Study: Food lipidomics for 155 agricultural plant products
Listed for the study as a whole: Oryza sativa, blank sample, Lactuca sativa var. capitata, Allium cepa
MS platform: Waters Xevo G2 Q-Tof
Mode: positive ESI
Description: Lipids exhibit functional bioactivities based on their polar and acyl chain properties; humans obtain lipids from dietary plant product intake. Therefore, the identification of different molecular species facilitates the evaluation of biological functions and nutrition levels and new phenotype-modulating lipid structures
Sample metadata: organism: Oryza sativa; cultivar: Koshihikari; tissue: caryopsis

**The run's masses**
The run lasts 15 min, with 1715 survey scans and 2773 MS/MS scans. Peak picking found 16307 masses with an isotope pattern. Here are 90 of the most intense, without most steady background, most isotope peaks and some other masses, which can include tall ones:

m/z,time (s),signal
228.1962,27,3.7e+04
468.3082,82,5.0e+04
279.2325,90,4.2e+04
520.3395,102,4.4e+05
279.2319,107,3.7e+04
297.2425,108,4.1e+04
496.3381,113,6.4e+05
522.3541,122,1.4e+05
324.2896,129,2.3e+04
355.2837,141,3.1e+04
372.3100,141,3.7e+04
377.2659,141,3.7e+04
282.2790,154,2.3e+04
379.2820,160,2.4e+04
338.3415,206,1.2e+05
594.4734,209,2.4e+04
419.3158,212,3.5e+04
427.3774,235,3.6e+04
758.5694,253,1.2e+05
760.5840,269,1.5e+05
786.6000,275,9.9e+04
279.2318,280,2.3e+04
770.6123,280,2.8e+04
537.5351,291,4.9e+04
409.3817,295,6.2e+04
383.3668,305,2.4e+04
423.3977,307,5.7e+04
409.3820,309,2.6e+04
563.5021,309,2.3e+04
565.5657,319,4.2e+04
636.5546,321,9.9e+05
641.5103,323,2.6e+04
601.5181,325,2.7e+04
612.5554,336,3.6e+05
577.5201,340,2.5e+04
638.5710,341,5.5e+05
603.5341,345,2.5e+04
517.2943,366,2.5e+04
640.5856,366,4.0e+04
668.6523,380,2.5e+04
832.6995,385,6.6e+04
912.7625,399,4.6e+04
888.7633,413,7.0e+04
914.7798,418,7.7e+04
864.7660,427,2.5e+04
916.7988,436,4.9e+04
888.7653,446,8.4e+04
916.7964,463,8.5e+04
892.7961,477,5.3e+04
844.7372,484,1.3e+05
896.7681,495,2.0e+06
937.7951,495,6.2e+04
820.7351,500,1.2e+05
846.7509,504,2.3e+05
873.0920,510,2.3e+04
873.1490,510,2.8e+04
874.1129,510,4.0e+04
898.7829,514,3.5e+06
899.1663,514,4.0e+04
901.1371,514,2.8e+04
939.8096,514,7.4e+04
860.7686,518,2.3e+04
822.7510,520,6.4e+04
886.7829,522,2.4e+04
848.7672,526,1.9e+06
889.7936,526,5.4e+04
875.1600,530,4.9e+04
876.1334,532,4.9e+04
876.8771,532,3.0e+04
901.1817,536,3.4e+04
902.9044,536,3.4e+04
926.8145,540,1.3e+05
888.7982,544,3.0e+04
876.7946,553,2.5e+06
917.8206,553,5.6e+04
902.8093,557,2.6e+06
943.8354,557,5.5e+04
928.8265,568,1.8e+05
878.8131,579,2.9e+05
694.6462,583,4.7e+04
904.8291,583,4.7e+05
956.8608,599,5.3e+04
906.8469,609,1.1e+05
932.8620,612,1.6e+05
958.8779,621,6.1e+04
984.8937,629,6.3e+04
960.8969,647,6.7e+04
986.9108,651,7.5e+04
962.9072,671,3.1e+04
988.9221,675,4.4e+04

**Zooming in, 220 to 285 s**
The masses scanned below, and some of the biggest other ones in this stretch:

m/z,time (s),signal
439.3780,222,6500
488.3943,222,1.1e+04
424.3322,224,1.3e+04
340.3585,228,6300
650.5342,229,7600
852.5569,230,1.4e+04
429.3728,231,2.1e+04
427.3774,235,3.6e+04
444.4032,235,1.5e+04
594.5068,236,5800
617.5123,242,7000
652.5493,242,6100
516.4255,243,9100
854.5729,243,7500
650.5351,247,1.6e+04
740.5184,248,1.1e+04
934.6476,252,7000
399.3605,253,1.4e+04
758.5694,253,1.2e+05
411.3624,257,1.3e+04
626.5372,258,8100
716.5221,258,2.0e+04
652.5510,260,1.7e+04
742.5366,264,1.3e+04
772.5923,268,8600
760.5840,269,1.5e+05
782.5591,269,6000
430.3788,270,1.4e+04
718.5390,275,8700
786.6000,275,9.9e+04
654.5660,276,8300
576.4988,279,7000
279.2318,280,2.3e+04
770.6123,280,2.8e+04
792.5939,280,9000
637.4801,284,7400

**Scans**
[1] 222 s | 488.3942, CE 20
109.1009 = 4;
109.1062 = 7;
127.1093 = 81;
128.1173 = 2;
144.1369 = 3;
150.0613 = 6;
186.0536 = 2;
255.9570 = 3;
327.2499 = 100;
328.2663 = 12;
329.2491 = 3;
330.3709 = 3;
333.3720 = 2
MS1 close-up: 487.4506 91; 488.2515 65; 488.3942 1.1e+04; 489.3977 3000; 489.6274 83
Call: Best ion formula, uncertain: C27H54NO6+. The call may need more than this one scan.

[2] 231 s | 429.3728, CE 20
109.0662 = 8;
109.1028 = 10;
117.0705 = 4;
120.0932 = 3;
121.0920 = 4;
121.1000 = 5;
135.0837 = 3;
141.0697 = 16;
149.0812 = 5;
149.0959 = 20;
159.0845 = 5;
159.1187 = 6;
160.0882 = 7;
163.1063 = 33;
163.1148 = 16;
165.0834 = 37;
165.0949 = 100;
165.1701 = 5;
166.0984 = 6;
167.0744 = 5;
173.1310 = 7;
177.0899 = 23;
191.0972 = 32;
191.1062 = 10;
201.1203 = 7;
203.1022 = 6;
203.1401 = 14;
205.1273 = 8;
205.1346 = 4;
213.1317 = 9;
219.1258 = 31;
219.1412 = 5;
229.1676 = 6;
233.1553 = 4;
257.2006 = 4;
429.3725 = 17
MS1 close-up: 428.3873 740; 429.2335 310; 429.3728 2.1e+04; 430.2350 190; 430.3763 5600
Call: Best ion formula, uncertain: C29H49O2+. A better scan would help confirm this. Much of the strong signal is not assigned to this ion.

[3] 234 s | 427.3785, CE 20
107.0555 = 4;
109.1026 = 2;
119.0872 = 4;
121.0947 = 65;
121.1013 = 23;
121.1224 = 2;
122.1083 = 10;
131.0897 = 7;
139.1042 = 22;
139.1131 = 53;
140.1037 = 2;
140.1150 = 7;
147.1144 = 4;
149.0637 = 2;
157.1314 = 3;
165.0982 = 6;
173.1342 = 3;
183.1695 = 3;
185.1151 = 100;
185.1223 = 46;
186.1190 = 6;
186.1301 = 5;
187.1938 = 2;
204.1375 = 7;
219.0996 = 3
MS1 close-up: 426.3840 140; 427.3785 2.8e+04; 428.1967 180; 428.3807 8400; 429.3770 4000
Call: Best ion formula, uncertain: C26H51O4+. This ion alone may not settle the call. Much of the strong signal is not assigned to this ion.

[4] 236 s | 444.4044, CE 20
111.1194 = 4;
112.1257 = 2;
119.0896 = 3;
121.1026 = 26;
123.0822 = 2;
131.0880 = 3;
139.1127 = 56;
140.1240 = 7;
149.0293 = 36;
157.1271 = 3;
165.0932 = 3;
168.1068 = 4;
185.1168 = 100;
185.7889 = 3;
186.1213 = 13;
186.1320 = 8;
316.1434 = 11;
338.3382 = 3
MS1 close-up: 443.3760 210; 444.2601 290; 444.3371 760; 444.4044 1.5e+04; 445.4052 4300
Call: C26H54NO4+; most likely C26H50O4 as [M+NH4]+. No structure assigned. A better scan would help confirm this. Confidence 0.92.
Ranked candidates for C26H50O4 [M+NH4]+:
- bis (2ethylhexyl) sebacate, CCCCC(CC)COC(=O)CCCCCCCCC(=O)OCC(CC)CCCC 6%
- Dioctyl sebacate, CCCCCCCCOC(=O)CCCCCCCCC(=O)OCCCCCCCC 5%
- not listed 89%

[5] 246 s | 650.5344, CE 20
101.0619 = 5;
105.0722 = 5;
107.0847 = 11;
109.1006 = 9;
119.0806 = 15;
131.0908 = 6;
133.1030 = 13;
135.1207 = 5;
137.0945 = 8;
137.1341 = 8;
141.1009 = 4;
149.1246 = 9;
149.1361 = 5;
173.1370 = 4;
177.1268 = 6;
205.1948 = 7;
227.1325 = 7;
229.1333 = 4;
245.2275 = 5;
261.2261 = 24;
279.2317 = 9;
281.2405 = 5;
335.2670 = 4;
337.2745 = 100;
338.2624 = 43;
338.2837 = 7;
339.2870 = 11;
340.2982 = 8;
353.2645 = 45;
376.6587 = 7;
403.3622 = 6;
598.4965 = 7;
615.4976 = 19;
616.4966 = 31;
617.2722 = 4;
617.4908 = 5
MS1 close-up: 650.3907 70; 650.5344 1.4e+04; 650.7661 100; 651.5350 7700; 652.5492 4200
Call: Losses from the precursor: H2O + NH3 to 615.4976. Best ion formula, uncertain: C39H72NO6+. Confidence 0.87. Likely class: Glycerolipids.

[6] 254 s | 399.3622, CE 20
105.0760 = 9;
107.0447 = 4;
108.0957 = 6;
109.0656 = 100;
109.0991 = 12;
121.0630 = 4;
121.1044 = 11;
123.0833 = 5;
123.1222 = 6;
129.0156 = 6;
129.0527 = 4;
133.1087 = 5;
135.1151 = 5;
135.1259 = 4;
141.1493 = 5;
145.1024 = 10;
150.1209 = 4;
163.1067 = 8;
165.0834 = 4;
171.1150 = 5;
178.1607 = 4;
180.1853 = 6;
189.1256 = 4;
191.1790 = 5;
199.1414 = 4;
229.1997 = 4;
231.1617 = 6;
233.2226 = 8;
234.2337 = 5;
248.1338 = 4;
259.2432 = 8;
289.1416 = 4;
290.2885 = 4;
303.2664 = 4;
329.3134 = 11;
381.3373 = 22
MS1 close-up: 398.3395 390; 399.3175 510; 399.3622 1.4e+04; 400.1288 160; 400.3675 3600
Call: Best ion formula, uncertain: C28H47O+. A better scan would help confirm this. Confidence 0.83.
Ranked candidates for C28H46O [M+H]+:
- Dihydrotachysterol, CC1CCC(O)CC1=CC=C1CCCC2(C)C1CCC2C(C)C=CC(C)C(C)C 19%
- CCC(C)CCCC(C)C1CCC2C3CCC4=CC(=O)CCC4(C)C3CCC12C 8%
- 4alpha-methyl-5alpha-cholest-8-en-3-one, CC(C)CCCC(C)C1CCC2C3=C(CCC21C)C1(C)CCC(=O)C(C)C1CC3 4%
- CC(C)CCCC(C)C1CCC2C3C(C)CC4=CC(=O)CCC4(C)C3CCC12C 3%
- not listed 66%

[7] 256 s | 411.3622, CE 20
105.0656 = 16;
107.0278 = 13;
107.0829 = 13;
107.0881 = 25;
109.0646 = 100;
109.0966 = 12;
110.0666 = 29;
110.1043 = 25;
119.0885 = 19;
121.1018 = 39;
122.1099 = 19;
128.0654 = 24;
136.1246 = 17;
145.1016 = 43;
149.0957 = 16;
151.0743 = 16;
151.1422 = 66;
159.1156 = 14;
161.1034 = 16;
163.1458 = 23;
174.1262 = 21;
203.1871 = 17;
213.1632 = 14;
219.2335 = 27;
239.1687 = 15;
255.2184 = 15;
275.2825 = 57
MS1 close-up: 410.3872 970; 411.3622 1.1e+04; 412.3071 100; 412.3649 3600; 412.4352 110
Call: Best ion formula, uncertain: C29H47O+. The call may need more than this one scan. Much of the strong signal is not assigned to this ion.

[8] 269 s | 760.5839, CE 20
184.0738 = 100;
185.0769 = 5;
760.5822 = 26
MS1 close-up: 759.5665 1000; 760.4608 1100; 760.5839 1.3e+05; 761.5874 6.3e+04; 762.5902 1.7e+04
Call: C42H83NO8P+; most likely C42H82NO8P as [M+H]+. No structure assigned. Confidence 0.93.

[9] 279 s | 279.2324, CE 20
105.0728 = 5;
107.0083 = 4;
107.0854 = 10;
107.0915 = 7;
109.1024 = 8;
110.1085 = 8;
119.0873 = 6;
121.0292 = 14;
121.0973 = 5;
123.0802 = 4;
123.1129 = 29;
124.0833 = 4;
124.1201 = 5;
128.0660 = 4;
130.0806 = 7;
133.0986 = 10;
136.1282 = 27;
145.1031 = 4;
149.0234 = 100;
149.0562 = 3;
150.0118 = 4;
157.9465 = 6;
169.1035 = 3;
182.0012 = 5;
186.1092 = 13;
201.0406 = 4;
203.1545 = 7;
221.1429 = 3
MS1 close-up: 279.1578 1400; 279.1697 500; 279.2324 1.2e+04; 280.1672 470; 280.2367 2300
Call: Best ion formula, uncertain: C18H31O2+. The call may need more than this one scan. Much of the strong signal is not assigned to this ion.

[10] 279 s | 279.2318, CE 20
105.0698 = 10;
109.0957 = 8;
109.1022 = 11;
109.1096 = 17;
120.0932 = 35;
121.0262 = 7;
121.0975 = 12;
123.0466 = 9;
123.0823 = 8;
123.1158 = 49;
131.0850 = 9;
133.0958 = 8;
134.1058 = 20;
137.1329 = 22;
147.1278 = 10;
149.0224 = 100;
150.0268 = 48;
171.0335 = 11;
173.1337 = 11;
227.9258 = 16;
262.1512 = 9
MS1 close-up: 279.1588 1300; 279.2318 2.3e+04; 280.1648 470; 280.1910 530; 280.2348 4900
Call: Best ion formula, uncertain: C18H31O2+. The call may need more than this one scan. Much of the strong signal is not assigned to this ion.

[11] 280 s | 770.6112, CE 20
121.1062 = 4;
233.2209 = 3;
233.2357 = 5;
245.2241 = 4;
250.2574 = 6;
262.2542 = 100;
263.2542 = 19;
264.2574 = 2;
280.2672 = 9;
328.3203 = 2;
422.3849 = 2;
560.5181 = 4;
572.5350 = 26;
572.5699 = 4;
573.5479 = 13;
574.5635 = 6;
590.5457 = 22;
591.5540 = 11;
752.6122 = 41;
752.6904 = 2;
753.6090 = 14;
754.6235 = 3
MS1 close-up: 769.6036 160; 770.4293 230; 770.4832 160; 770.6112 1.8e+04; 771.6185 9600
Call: Fragments: 591.5540 C42H71O+, 262.2542 C18H32N+. C44H84NO9+; most likely C44H83NO9 as [M+H]+. No structure assigned. Confidence 0.89. Likely class: Sphingolipids.

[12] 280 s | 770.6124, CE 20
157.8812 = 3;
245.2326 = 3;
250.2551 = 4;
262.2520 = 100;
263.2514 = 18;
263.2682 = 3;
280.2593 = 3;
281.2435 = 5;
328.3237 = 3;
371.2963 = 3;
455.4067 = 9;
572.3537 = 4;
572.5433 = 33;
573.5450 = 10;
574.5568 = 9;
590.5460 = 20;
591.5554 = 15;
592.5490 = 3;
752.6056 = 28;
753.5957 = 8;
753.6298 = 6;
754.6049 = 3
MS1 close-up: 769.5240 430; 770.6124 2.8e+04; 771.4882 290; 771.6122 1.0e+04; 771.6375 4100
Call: Losses from the precursor: H2O to 752.6056. Peaks explained: 752.6056 C44H82NO8+, 572.5433 C38H70NO2+, 262.2520 C18H32N+. Tentatively the lipid HexCer 38:2;O3 (C44H83NO9, [M+H]+). Confidence 0.52.

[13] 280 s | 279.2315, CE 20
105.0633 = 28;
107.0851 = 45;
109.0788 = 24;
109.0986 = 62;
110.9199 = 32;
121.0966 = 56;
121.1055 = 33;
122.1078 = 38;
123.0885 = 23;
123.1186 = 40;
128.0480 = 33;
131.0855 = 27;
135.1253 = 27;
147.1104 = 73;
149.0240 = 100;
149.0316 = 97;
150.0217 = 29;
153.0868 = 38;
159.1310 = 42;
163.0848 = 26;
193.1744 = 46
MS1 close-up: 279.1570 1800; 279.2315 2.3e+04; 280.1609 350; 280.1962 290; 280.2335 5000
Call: Best ion formula, uncertain: C18H31O2+. The call may need more than this one scan. Much of the strong signal is not assigned to this ion.

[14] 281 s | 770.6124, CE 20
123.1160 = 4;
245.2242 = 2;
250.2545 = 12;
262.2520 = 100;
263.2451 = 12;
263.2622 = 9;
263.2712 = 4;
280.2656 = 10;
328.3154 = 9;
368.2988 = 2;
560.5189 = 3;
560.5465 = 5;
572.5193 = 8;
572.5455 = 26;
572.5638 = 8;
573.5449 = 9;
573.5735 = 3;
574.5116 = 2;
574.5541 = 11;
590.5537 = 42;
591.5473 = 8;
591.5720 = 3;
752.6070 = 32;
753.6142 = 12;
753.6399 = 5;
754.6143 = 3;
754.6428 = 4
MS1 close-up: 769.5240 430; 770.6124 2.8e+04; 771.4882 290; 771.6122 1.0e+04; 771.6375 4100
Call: Losses from the precursor: H2O to 752.6070, C6H12O6 to 590.5537. Fragments: 752.6070 C44H82NO8+, 590.5537 C38H72NO3+, 574.5541 C38H72NO2+, 280.2656 C18H34NO+, 262.2520 C18H32N+, 250.2545 C17H32N+. Tentatively the lipid HexCer 38:2;O3 (C44H83NO9, [M+H]+). Confidence 0.51.

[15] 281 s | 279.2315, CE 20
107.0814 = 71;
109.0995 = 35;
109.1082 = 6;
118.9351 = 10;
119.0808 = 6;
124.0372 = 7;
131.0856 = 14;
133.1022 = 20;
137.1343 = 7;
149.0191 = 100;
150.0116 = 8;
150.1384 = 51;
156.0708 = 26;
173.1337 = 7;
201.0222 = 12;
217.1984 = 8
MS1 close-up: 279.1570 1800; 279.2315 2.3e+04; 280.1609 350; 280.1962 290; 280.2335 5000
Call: Best ion formula, uncertain: C18H31O2+. The call may need more than this one scan. Much of the strong signal is not assigned to this ion.

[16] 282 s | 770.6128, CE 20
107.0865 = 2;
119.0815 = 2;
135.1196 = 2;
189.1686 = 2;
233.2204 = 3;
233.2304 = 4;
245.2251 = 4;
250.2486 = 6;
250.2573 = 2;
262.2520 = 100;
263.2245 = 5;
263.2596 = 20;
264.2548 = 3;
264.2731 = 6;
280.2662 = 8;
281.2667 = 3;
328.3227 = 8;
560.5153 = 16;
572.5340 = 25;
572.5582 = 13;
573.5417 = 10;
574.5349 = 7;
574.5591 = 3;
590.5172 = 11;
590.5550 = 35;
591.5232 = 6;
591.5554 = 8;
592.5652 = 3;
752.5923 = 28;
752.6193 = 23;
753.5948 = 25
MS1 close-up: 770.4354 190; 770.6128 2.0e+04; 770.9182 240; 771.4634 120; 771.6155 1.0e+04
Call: Losses from the precursor: C6H12O6 to 590.5550. Tentatively the lipid HexCer 38:2;O3 (C44H83NO9, [M+H]+). Confidence 0.51.

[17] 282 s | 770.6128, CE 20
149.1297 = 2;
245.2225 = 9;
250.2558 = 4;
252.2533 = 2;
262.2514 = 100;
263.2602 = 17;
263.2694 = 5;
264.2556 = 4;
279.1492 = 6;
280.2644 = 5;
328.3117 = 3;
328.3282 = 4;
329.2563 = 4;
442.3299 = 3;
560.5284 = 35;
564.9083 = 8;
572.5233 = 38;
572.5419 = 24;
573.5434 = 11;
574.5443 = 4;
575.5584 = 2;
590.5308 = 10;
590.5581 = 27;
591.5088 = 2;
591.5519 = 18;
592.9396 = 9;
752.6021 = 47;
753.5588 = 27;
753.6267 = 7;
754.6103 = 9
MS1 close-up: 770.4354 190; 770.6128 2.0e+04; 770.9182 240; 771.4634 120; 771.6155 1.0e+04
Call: Losses from the precursor: H2O to 752.6021. Probably HexCer 38:2;O3, C44H83NO9, as [M+H]+. Confidence 0.74.

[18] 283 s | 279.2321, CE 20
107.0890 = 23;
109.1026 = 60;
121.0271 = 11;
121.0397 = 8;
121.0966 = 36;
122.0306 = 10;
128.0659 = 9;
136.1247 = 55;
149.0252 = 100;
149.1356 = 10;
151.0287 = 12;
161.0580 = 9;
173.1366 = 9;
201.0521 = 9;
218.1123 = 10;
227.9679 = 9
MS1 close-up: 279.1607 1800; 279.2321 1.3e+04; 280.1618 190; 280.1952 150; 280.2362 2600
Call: Best ion formula, uncertain: C18H31O2+. The call may need more than this one scan. Much of the strong signal is not assigned to this ion.

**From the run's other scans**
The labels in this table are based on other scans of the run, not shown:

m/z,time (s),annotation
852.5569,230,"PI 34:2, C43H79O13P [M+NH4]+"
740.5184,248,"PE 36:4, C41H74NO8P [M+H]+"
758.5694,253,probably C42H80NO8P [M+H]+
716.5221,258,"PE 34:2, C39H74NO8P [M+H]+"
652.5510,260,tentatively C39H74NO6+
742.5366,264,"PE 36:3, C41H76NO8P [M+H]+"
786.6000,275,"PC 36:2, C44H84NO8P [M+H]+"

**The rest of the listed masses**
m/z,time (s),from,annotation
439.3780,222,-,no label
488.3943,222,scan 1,tentatively C27H54NO6+
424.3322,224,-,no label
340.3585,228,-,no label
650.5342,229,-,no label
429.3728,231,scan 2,tentatively C29H49O2+ (the spectrum may be mixed)
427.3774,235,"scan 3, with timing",probably [M+H]+ of the molecule that gives 444.4032 (C26H50O4)
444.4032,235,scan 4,probably C26H50O4 [M+NH4]+
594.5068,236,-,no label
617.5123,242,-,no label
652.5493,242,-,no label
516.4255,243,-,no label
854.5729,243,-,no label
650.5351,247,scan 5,tentatively C39H72NO6+
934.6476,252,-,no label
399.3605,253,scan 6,tentatively C28H47O+
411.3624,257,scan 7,tentatively C29H47O+ (the spectrum may be mixed)
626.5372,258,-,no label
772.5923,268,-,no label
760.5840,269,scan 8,probably C42H82NO8P [M+H]+
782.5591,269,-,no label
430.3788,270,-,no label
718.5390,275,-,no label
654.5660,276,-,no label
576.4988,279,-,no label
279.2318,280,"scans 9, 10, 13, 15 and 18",tentatively C18H31O2+ (the spectrum may be mixed)
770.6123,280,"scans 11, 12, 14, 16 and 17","likely HexCer 38:2;O3, C44H83NO9 [M+H]+"
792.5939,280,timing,probably [M+Na]+ of the molecule that gives 770.6123 (likely HexCer 38:2;O3)
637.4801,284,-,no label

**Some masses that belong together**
- At 235 s, 2 masses probably come from one molecule, C26H50O4: 444.4032 [M+NH4]+ and 427.3774 [M+H]+.
- At 280 s, 2 masses probably come from one molecule, likely HexCer 38:2;O3 (C44H83NO9): 770.6123 [M+H]+ and 792.5939 [M+Na]+.